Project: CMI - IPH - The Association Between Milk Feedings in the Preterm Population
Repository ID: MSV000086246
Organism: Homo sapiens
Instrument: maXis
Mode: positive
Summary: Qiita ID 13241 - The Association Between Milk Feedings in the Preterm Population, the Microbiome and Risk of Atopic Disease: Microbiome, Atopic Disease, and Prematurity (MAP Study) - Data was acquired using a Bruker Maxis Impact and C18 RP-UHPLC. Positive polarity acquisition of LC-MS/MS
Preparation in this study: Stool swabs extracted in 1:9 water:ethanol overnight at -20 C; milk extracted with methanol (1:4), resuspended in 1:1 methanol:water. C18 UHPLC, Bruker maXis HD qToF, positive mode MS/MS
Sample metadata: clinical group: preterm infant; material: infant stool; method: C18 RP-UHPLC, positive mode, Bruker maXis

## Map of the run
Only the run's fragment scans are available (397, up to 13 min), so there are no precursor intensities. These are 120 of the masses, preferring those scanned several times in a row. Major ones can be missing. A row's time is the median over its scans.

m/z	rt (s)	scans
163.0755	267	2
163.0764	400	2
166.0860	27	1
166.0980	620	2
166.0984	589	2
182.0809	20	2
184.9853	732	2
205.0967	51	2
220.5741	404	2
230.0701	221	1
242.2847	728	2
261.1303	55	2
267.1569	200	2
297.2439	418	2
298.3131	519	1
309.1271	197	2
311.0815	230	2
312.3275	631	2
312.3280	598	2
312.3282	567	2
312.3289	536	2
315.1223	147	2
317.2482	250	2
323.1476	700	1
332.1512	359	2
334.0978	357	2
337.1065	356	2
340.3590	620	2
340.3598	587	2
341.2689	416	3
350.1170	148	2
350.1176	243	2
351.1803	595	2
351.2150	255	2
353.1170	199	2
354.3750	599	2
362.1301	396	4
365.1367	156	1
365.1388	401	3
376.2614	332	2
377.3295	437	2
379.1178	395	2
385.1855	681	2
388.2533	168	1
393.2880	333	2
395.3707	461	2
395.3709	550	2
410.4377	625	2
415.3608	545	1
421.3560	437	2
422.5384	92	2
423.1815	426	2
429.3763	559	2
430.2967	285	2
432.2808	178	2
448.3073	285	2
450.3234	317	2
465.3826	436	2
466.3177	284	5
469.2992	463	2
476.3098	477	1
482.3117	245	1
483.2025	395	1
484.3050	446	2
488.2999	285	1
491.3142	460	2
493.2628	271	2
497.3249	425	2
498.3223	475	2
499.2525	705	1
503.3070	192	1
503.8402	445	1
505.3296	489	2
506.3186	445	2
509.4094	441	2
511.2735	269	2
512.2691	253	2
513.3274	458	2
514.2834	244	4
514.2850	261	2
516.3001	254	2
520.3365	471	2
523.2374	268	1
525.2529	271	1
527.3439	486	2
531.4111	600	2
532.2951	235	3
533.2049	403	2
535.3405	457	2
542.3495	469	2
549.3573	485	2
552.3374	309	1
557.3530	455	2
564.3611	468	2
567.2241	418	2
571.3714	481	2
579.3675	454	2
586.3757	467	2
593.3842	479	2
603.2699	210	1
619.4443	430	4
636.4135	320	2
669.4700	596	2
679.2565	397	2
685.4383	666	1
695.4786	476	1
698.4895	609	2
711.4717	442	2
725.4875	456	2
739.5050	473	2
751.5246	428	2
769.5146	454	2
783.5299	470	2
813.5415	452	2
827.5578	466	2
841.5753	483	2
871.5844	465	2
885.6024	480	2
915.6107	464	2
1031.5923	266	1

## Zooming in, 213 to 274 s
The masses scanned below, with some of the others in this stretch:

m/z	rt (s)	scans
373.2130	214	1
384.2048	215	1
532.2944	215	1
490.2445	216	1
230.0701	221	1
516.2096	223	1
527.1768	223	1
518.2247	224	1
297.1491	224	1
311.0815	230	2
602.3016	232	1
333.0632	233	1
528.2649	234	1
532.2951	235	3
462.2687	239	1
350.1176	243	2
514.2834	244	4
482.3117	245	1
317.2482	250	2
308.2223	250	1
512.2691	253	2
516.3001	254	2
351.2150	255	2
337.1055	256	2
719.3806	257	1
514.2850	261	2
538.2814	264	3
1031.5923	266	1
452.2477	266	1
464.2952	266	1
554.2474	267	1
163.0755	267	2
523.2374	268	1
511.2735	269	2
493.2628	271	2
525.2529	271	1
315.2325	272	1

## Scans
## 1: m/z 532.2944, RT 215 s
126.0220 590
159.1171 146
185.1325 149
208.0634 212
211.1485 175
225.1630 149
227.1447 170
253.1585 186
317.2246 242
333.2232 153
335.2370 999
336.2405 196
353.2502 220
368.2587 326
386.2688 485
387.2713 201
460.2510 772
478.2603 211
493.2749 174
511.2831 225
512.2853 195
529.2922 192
C26H46NO8S+; most likely C26H45NO8S as [M+H]+. No structure assigned. Estimated probability 0.93. Class: Steroids and steroid derivatives.
Chance of each structure for C26H45NO8S [M+H]+:
- CC(CCC(=O)NCCS(=O)(=O)O)C1CCC2(O)C3C(O)CC4CC(O)CC(O)C4(C)C3CCC12C 0.04
- CC(CCC(=O)NCCS(=O)(=O)O)C1CCC2C3C(O)C(O)C4CC(O)CCC4(C)C3CC(O)C12C (in silico) 0.03
- CC(CCC(=O)NCCS(=O)(=O)O)C1CCC2C3C(O)CC4CC(O)CC(O)C4(C)C3CC(O)C12C (in silico) 0.03
- other 0.90
Peak assignments:
- 126.0220: C2H8NO3S+
- 159.1171: C12H15+
- 185.1325: C14H17+
- 208.0634: C7H14NO4S+
- 211.1485: C16H19+
- 225.1630: C17H21+
- 227.1447: C16H19O+
- 253.1585: C18H21O+
- 317.2246: C24H29+
- 335.2370: C24H31O+
- 368.2587: C24H34NO2+
- 386.2688: C24H36NO3+
- 460.2510: C26H38NO4S+
- 478.2603: C26H40NO5S+ loss of 3 H2O

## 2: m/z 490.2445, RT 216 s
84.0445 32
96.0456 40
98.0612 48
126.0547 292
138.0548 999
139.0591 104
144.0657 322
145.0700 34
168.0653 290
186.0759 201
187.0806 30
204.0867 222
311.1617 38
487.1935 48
C26H36NO8+; most likely C26H35NO8 as [M+H]+. No structure assigned. Estimated probability 0.97.
Chance of each structure for C26H35NO8 [M+H]+:
- CC(=O)NC1C(OC2CC(=O)C3(C)CCC4c5ccc(O)cc5CCC4C23)OC(CO)C(O)C1O 0.17
- CC(=O)NC1C(OC2CC3C4CCc5cc(O)ccc5C4CCC3(C)C2=O)OC(CO)C(O)C1O (in silico) 0.06
- other 0.77
Peak assignments:
- 96.0456: C5H6NO+
- 98.0612: C5H8NO+
- 126.0547: C6H8NO2+
- 138.0548: C7H8NO2+
- 144.0657: C6H10NO3+
- 168.0653: C8H10NO3+
- 186.0759: C8H12NO4+
- 204.0867: C8H14NO5+

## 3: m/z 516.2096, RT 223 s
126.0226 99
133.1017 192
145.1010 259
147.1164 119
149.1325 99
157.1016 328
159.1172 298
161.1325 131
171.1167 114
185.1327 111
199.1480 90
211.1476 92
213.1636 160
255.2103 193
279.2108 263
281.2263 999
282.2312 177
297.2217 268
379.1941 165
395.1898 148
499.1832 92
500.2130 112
Formula candidates: C23H34NO12+ 0.67; C22H35N3O9P+ 0.11. Top candidate: [M+NH4]+ of C23H30O12. Assuming C23H34NO12+: peaks explained: 499.1832 C23H31O12+, 395.1898 C17H31O10+, 379.1941 C17H31O9+, 297.2217 C21H29O+, 279.2108 C21H27+, 255.2103 C19H27+, 213.1636 C16H21+, 211.1476 C16H19+, 199.1480 C15H19+, 185.1327 C14H17+, 171.1167 C13H15+, 161.1325 C12H17+, 159.1172 C12H15+, 157.1016 C12H13+, 149.1325 C11H17+, 147.1164 C11H15+, 145.1010 C11H13+, 133.1017 C10H13+.

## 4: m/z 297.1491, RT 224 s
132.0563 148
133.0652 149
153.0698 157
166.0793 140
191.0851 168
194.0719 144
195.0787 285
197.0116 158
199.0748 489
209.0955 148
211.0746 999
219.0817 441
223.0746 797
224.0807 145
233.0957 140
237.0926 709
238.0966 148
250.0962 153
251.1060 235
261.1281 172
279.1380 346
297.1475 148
Ion formula C19H21O3+; adduct and structure open. Estimated probability 1.00.
Peak assignments:
- 132.0563: C9H8O+•
- 133.0652: C9H9O+
- 153.0698: C12H9+
- 191.0851: C15H11+
- 194.0719: C14H10O+•
- 199.0748: C13H11O2+ loss of C6H10O
- 209.0955: C15H13O+ loss of C4H8O2
- 211.0746: C14H11O2+ loss of C5H10O
- 219.0817: C16H11O+
- 223.0746: C15H11O2+ loss of C4H10O
- 233.0957: C17H13O+
- 237.0926: C16H13O2+ loss of C3H8O
- 251.1060: C17H15O2+ loss of C2H6O
- 261.1281: C19H17O+ loss of 2 H2O
- 279.1380: C19H19O2+ loss of H2O
- 297.1475: precursor

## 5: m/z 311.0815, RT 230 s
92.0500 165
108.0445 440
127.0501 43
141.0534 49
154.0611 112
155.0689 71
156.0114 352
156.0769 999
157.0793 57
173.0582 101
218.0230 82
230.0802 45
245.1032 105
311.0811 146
[M+H]+ of C12H14N4O4S, probably Sulfadimethoxine, COc1cc(NS(=O)(=O)c2ccc(N)cc2)nc(OC)n1. Estimated probability 0.79. Class: Benzene and substituted derivatives.
Chance of each structure for C12H14N4O4S [M+H]+:
- Sulfadimethoxine, COc1cc(NS(=O)(=O)c2ccc(N)cc2)nc(OC)n1 0.79
- sulphamoprine, COc1cc(OC)nc(NS(=O)(=O)c2ccc(N)cc2)n1 0.09
- Sulfadoxine, COc1ncnc(NS(=O)(=O)c2ccc(N)cc2)c1OC 0.05
- other 0.07
Peak assignments:
- 92.0500: C6H6N+
- 108.0445: C6H6NO+
- 127.0501: C5H7N2O2+
- 154.0611: C6H8N3O2+
- 156.0114: C6H6NO2S+
- 156.0769: C6H10N3O2+
- 173.0582: C9H7N3O+•
- 218.0230: C6H8N3O4S+ loss of C6H7N
- 245.1032: C12H13N4O2+ loss of H2O2S
- 311.0811: precursor

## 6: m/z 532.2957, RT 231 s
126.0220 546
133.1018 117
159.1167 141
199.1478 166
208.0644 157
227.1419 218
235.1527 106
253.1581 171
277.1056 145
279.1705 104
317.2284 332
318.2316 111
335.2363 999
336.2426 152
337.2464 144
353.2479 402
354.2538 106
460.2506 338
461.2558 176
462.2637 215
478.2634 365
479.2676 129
Ion formula C26H46NO8S+; adduct and structure open. Estimated probability 0.97. Class: Steroids and steroid derivatives. A better scan would help confirm this.
Peak assignments:
- 126.0220: C2H8NO3S+
- 133.1018: C10H13+
- 159.1167: C12H15+
- 199.1478: C15H19+
- 208.0644: C7H14NO4S+
- 227.1419: C16H19O+
- 253.1581: C18H21O+
- 335.2363: C24H31O+
- 353.2479: C24H33O2+
- 460.2506: C26H38NO4S+
- 461.2558: C23H41O7S+ loss of C3H5NO
- 478.2634: C26H40NO5S+ loss of 3 H2O

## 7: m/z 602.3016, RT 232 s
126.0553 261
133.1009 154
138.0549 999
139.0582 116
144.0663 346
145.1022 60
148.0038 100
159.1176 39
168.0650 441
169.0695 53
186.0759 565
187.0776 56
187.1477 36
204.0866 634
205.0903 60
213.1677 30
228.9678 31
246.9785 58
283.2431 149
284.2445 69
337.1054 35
Best ion formula, uncertain: C29H48NO10S+. Estimated probability 0.61.
Peak assignments:
- 126.0553: C6H8NO2+
- 133.1009: C10H13+
- 138.0549: C7H8NO2+
- 144.0663: C6H10NO3+
- 145.1022: C11H13+
- 168.0650: C8H10NO3+
- 186.0759: C8H12NO4+
- 204.0866: C8H14NO5+
- 283.2431: C21H31+

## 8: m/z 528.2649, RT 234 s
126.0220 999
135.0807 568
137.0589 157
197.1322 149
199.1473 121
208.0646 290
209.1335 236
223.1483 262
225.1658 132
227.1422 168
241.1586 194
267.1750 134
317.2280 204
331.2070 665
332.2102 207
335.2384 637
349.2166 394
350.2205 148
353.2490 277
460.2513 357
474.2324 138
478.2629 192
C26H42NO8S+; most likely C26H41NO8S as [M+H]+. No structure assigned. Estimated probability 0.77. Class: Steroids and steroid derivatives.
Peak assignments:
- 126.0220: C2H8NO3S+
- 135.0807: C9H11O+
- 137.0589: C8H9O2+
- 197.1322: C15H17+
- 199.1473: C15H19+
- 208.0646: C7H14NO4S+
- 209.1335: C16H17+
- 223.1483: C17H19+
- 225.1658: C14H25S+
- 227.1422: C16H19O+
- 241.1586: C17H21O+
- 267.1750: C19H23O+
- 349.2166: C24H29O2+
- 474.2324: C26H36NO5S+ loss of 3 H2O

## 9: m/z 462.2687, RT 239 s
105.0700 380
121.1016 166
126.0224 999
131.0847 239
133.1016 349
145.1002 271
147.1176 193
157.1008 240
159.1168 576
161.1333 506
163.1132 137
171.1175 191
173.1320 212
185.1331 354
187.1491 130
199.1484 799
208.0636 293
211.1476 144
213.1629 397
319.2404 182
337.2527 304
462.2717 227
Level 3: related to the [M+H-2H2O]+ ion of Taurodeoxycholic acid, CC(CCC(=O)NCCS(=O)(=O)O)C1CCC2C3CCC4CC(O)CCC4(C)C3CC(O)C12C, with -H2 (-2.0157 Da). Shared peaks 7, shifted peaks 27. Ion formula C26H40NO4S+. The link is tentative.
Peak assignments:
- 105.0700: C8H9+
- 121.1016: C9H13+
- 126.0224: C2H8NO3S+
- 131.0847: C10H11+
- 133.1016: C10H13+
- 145.1002: C11H13+
- 147.1176: C11H15+
- 157.1008: C12H13+
- 159.1168: C12H15+
- 161.1333: C12H17+
- 171.1175: C13H15+
- 173.1320: C13H17+
- 185.1331: C14H17+
- 187.1491: C14H19+
- 199.1484: C15H19+
- 208.0636: C7H14NO4S+
- 211.1476: C16H19+
- 213.1629: C16H21+
- 319.2404: C24H31+
- 337.2527: C24H33O+
- 462.2717: precursor

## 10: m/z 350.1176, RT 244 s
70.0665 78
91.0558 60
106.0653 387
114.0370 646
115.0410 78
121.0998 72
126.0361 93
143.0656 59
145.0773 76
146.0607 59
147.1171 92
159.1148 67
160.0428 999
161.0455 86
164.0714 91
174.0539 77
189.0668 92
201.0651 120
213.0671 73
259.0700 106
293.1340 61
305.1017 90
Likely Ampicillin, CC1(C)SC2C(NC(=O)C(N)c3ccccc3)C(=O)N2C1C(=O)O or a close isomer (C16H19N3O4S, [M+H]+). Estimated probability 0.86. Class: Lactams.
Peak assignments:
- 106.0653: C7H8N+
- 114.0370: C5H8NS+
- 126.0361: C6H8NS+
- 145.0773: C9H9N2+
- 146.0607: C9H8NO+
- 147.1171: C11H15+
- 160.0428: C6H10NO2S+
- 164.0714: C9H10NO2+
- 174.0539: C10H8NO2+
- 189.0668: C10H9N2O2+
- 201.0651: C11H9N2O2+
- 213.0671: C12H9N2O2+
- 259.0700: C13H11N2O4+ loss of C3H9NS

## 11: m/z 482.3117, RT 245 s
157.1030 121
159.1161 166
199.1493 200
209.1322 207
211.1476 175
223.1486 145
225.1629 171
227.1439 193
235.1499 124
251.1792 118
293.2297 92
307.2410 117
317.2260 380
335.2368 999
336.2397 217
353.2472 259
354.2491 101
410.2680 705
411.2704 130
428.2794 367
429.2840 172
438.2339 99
C26H44NO7+; most likely C26H43NO7 as [M+H]+. No structure assigned. Estimated probability 0.97. Class: Steroids and steroid derivatives.
Chance of each structure for C26H43NO7 [M+H]+:
- CC(CCC(=O)NCC(=O)O)C1CCC2C3C(O)CC4C(O)C(O)CCC4(C)C3CC(O)C12C 0.06
- CC(CCC(=O)NCC(=O)O)C1CCC2C3C(O)C(O)C4CC(O)CCC4(C)C3CC(O)C12C (in silico) 0.05
- CC(CCC(=O)NCC(=O)O)C1CCC2C3C(O)CC4CC(O)CC(O)C4(C)C3CC(O)C12C (in silico) 0.03
- other 0.86
Peak assignments:
- 159.1161: C12H15+
- 199.1493: C15H19+
- 209.1322: C16H17+
- 211.1476: C16H19+
- 223.1486: C17H19+
- 225.1629: C17H21+
- 227.1439: C16H19O+
- 235.1499: C18H19+
- 251.1792: C19H23+
- 307.2410: C23H31+
- 317.2260: C24H29+
- 335.2368: C24H31O+
- 353.2472: C24H33O2+
- 410.2680: C26H36NO3+
- 428.2794: C26H38NO4+ loss of 3 H2O

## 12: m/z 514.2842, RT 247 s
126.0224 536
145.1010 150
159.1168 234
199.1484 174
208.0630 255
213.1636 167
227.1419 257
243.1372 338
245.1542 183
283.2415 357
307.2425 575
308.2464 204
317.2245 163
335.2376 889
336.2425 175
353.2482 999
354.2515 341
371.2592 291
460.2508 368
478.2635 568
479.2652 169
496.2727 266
[M+H]+ of C26H43NO7S; best candidate, uncertain: 7-oxo-taurodeoxycholate, CC(CCC(=O)NCCS(=O)(=O)O)C1CCC2C3C(=O)CC4CC(O)CCC4(C)C3CC(O)C12C. Estimated probability 0.67. Class: Steroids and steroid derivatives.
Chance of each structure for C26H43NO7S [M+H]+:
- 7-oxo-taurodeoxycholate, CC(CCC(=O)NCCS(=O)(=O)O)C1CCC2C3C(=O)CC4CC(O)CCC4(C)C3CC(O)C12C 0.67
- other 0.33
Peak assignments:
- 126.0224: C2H8NO3S+
- 145.1010: C11H13+
- 159.1168: C12H15+
- 199.1484: C15H19+
- 208.0630: C7H14NO4S+
- 213.1636: C16H21+
- 227.1419: C16H19O+
- 243.1372: C16H19O2+
- 245.1542: C16H21O2+
- 283.2415: C21H31+
- 307.2425: C23H31+
- 317.2245: C24H29+
- 335.2376: C24H31O+
- 353.2482: C24H33O2+
- 460.2508: C26H38NO4S+ loss of 3 H2O
- 478.2635: C26H40NO5S+ loss of 2 H2O
- 496.2727: C26H42NO6S+ loss of H2O

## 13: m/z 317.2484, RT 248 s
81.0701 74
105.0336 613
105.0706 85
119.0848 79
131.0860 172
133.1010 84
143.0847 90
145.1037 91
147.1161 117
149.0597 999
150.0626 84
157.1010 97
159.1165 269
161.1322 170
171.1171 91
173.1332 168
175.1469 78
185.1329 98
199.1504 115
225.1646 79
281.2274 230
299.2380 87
Ion formula C21H33O2+; adduct and structure open. Estimated probability 0.97.
Peak assignments:
- 81.0701: C6H9+
- 105.0336: C7H5O+
- 105.0706: C8H9+
- 119.0848: C9H11+
- 131.0860: C10H11+
- 133.1010: C10H13+
- 143.0847: C11H11+
- 147.1161: C11H15+
- 149.0597: C9H9O2+
- 157.1010: C12H13+
- 159.1165: C12H15+
- 161.1322: C12H17+
- 171.1171: C13H15+
- 173.1332: C13H17+
- 185.1329: C14H17+
- 281.2274: C21H29+ loss of 2 H2O
- 299.2380: C21H31O+ loss of H2O

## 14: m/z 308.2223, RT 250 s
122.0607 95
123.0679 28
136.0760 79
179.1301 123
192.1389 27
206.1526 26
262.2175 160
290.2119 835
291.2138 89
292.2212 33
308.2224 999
C18H30NO3+; most likely C18H29NO3 as [M+H]+. No structure assigned. Estimated probability 1.00. Class: Pyridines and derivatives.
Peak assignments:
- 122.0607: C7H8NO+
- 136.0760: C8H10NO+
- 179.1301: C11H17NO+•
- 262.2175: C17H28NO+ loss of CH2O2
- 290.2119: C18H28NO2+ loss of H2O
- 308.2224: precursor

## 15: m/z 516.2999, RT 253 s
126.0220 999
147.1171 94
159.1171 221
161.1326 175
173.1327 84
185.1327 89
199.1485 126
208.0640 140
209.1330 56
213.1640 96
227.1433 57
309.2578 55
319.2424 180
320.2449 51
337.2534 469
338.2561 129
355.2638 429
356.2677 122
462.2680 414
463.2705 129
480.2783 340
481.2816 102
C26H46NO7S+; most likely C26H45NO7S as [M+H]+. No structure assigned. Estimated probability 0.99. Class: Steroids and steroid derivatives.
Peak assignments:
- 126.0220: C2H8NO3S+
- 147.1171: C11H15+
- 159.1171: C12H15+
- 161.1326: C12H17+
- 173.1327: C13H17+
- 185.1327: C14H17+
- 199.1485: C15H19+
- 208.0640: C7H14NO4S+
- 209.1330: C16H17+
- 213.1640: C16H21+
- 227.1433: C16H19O+
- 309.2578: C23H33+
- 319.2424: C24H31+
- 337.2534: C24H33O+
- 355.2638: C24H35O2+
- 462.2680: C26H40NO4S+ loss of 3 H2O
- 480.2783: C26H42NO5S+ loss of 2 H2O

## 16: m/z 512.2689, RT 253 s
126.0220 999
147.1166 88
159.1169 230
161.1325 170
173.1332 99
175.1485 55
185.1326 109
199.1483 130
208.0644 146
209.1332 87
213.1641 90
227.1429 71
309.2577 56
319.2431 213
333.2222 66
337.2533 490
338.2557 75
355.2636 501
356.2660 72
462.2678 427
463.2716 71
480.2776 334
Ion formula C26H42NO7S+; adduct and structure open. Estimated probability 0.99. Class: Steroids and steroid derivatives.
Peak assignments:
- 126.0220: C2H8NO3S+
- 147.1166: C11H15+
- 159.1169: C12H15+
- 161.1325: C12H17+
- 173.1332: C13H17+
- 175.1485: C13H19+
- 185.1326: C14H17+
- 199.1483: C15H19+
- 208.0644: C7H14NO4S+
- 209.1332: C16H17+
- 213.1641: C16H21+
- 227.1429: C16H19O+
- 309.2577: C23H33+
- 319.2431: C24H31+
- 333.2222: C24H29O+
- 337.2533: C24H33O+
- 355.2636: C24H35O2+

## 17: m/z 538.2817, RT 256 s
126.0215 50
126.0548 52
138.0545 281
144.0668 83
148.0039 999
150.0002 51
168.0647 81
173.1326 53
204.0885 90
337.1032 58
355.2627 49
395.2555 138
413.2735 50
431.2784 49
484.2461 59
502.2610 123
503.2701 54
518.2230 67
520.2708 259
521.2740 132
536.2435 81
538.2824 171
Likely taurohyocholic acid, CC(CCC(=O)NCCS(=O)(=O)O)C1CCC2C3C(O)C(O)C4CC(O)CCC4(C)C3CCC12C or a close isomer (C26H45NO7S, [M+Na]+). Estimated probability 0.71. Class: Steroids and steroid derivatives.
Chance of each structure for C26H45NO7S [M+Na]+:
- taurohyocholic acid, CC(CCC(=O)NCCS(=O)(=O)O)C1CCC2C3C(O)C(O)C4CC(O)CCC4(C)C3CCC12C 0.10
- CC(CCC(=O)NCCS(=O)(=O)O)C1CCC2C3C(O)CC4CC(O)CCC4(C)C3(O)CCC12C 0.04
- other 0.86
Peak assignments:
- 126.0215: C2H8NO3S+
- 126.0548: C6H8NO2+
- 138.0545: C7H8NO2+
- 144.0668: C6H10NO3+
- 168.0647: C8H10NO3+
- 173.1326: C13H17+
- 413.2735: C23H41O4S+
- 520.2708: C26H43NNaO6S+ loss of H2O
- 538.2824: precursor

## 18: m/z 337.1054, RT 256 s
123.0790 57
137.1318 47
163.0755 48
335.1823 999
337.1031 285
Ion formula C18H18NaO5+; adduct and structure open. This ion alone may not settle the call. Much of the strong signal is not assigned to this ion.

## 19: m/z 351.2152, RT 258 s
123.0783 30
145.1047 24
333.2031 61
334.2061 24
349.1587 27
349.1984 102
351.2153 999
C18H32NaO5+; most likely C18H32O5 as [M+Na]+. No structure assigned.

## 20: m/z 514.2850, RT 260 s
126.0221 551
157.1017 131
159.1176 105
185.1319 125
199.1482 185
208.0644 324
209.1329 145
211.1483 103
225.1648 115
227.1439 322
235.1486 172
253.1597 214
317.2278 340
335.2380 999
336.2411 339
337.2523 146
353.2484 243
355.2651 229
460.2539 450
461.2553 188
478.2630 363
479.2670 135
[M+H]+ of C26H43NO7S; best candidate, uncertain: 7-oxo-taurodeoxycholate, CC(CCC(=O)NCCS(=O)(=O)O)C1CCC2C3C(=O)CC4CC(O)CCC4(C)C3CC(O)C12C. Estimated probability 0.52. Class: Steroids and steroid derivatives.
Chance of each structure for C26H43NO7S [M+H]+:
- 7-oxo-taurodeoxycholate, CC(CCC(=O)NCCS(=O)(=O)O)C1CCC2C3C(=O)CC4CC(O)CCC4(C)C3CC(O)C12C 0.52
- other 0.48
Peak assignments:
- 126.0221: C2H8NO3S+
- 157.1017: C12H13+
- 159.1176: C12H15+
- 185.1319: C14H17+
- 199.1482: C15H19+
- 208.0644: C7H14NO4S+
- 209.1329: C16H17+
- 211.1483: C16H19+
- 225.1648: C17H21+
- 227.1439: C16H19O+
- 235.1486: C18H19+
- 253.1597: C18H21O+
- 335.2380: C24H31O+
- 337.2523: C24H33O+
- 353.2484: C24H33O2+
- 460.2539: C26H38NO4S+ loss of 3 H2O
- 478.2630: C26H40NO5S+ loss of 2 H2O

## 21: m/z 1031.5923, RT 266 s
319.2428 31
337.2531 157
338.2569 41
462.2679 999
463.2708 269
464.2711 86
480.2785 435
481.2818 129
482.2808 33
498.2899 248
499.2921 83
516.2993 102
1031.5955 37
Ion formula C52H91N2O14S2+; adduct and structure open. Estimated probability 1.00. Class: Steroids and steroid derivatives.

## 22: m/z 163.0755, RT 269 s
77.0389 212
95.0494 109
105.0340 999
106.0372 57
Ion formula C10H11O2+; adduct and structure open. Estimated probability 1.00.
Chance of each structure:
- Allyl benzoate, C=CCOC(=O)c1ccccc1 as [M+H]+ 0.20
- Benzoylacetone, CC(=O)CC(=O)c1ccccc1 as [M+H]+ 0.11
- 3-hydroxypropyl benzoate, O=C(OCCCO)c1ccccc1 as [M+H-H2O]+ 0.06
- other 0.63
Peak assignments:
- 77.0389: C6H5+ loss of C4H6O2
- 95.0494: C6H7O+ loss of C4H4O
- 105.0340: C7H5O+ loss of C3H6O

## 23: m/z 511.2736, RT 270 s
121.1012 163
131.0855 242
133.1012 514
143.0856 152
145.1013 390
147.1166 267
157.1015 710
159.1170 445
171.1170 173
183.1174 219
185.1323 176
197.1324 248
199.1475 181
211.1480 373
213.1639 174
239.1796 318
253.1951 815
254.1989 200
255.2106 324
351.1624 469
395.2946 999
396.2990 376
C27H43O7S+; most likely C27H42O7S as [M+H]+. No structure assigned. Estimated probability 0.75. Class: Steroids and steroid derivatives.
Peak assignments:
- 121.1012: C9H13+
- 131.0855: C10H11+
- 133.1012: C10H13+
- 143.0856: C11H11+
- 145.1013: C11H13+
- 147.1166: C11H15+
- 157.1015: C12H13+
- 159.1170: C12H15+
- 171.1170: C13H15+
- 183.1174: C14H15+
- 185.1323: C14H17+
- 197.1324: C15H17+
- 199.1475: C15H19+
- 211.1480: C16H19+
- 213.1639: C16H21+
- 239.1796: C18H23+
- 253.1951: C19H25+
- 255.2106: C19H27+
- 351.1624: C19H27O4S+

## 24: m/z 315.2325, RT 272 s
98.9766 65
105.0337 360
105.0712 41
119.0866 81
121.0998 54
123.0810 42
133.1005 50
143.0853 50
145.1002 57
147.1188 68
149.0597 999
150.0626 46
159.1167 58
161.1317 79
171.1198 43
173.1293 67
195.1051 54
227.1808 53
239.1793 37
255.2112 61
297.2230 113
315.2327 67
Best ion formula, uncertain: C21H31O2+. Estimated probability 0.71.
Peak assignments:
- 105.0337: C7H5O+
- 119.0866: C9H11+
- 123.0810: C8H11O+
- 133.1005: C10H13+
- 143.0853: C11H11+
- 145.1002: C11H13+
- 149.0597: C9H9O2+
- 159.1167: C12H15+
- 161.1317: C12H17+
- 227.1808: C17H23+ loss of C4H8O2
- 255.2112: C19H27+ loss of C2H4O2
- 297.2230: C21H29O+ loss of H2O
- 315.2327: precursor

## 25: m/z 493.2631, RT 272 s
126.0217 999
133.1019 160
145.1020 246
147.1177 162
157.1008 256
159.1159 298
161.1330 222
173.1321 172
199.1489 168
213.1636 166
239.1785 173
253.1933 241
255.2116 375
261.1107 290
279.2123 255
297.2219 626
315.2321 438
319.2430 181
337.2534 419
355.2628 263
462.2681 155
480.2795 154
Best ion formula, uncertain: C27H41O6S+. This ion alone may not settle the call. Estimated probability 0.62.
Peak assignments:
- 133.1019: C10H13+
- 145.1020: C11H13+
- 147.1177: C11H15+
- 157.1008: C12H13+
- 159.1159: C12H15+
- 161.1330: C12H17+
- 173.1321: C13H17+
- 199.1489: C15H19+
- 213.1636: C16H21+
- 239.1785: C18H23+
- 255.2116: C19H27+
- 261.1107: C15H17O4+
- 297.2219: C21H29O+
- 315.2321: C21H31O2+
- 319.2430: C24H31+
- 337.2534: C24H33O+
- 355.2628: C24H35O2+

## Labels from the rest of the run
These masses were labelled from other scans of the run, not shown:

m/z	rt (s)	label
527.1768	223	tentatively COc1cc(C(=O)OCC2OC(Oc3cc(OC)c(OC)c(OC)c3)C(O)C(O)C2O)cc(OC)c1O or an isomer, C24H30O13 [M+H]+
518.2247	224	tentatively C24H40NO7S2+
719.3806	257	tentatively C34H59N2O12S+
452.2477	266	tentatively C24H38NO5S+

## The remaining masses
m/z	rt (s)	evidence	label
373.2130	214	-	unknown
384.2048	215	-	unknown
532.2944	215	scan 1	probably C26H45NO8S [M+H]+
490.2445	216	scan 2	probably C26H35NO8 [M+H]+
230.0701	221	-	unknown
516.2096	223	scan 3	unknown
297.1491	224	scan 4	C19H21O3+
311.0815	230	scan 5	likely Sulfadimethoxine, C12H14N4O4S [M+H]+, often an added standard
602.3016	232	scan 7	tentatively C29H48NO10S+
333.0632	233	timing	probably [M+Na]+ of the molecule that gives 311.0815 (likely Sulfadimethoxine), often an added standard
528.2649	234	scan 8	probably C26H41NO8S [M+H]+
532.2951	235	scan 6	probably C26H46NO8S+
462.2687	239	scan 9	C26H40NO4S+
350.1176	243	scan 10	likely Ampicillin or an isomer, C16H19N3O4S [M+H]+
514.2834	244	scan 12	tentatively 7-oxo-taurodeoxycholate, C26H43NO7S [M+H]+
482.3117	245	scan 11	probably C26H43NO7 [M+H]+
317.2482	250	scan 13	C21H33O2+
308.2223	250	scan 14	probably C18H29NO3 [M+H]+
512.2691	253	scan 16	C26H42NO7S+
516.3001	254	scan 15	probably C26H45NO7S [M+H]+
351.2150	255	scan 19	probably C18H32O5 [M+Na]+
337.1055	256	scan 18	probably C18H18NaO5+ (the spectrum may be mixed)
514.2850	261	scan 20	tentatively 7-oxo-taurodeoxycholate, C26H43NO7S [M+H]+
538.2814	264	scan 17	likely taurohyocholic acid or an isomer, C26H45NO7S [M+Na]+
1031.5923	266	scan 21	C52H91N2O14S2+
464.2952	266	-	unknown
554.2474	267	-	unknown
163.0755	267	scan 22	C10H11O2+
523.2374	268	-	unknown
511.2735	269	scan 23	probably C27H42O7S [M+H]+
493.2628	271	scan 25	tentatively C27H41O6S+
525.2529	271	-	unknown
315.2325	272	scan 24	tentatively C21H31O2+

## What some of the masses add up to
- At 230 s, 2 masses probably come from one molecule, likely Sulfadimethoxine (C12H14N4O4S), often an added standard: 311.0815 [M+H]+ and 333.0632 [M+Na]+.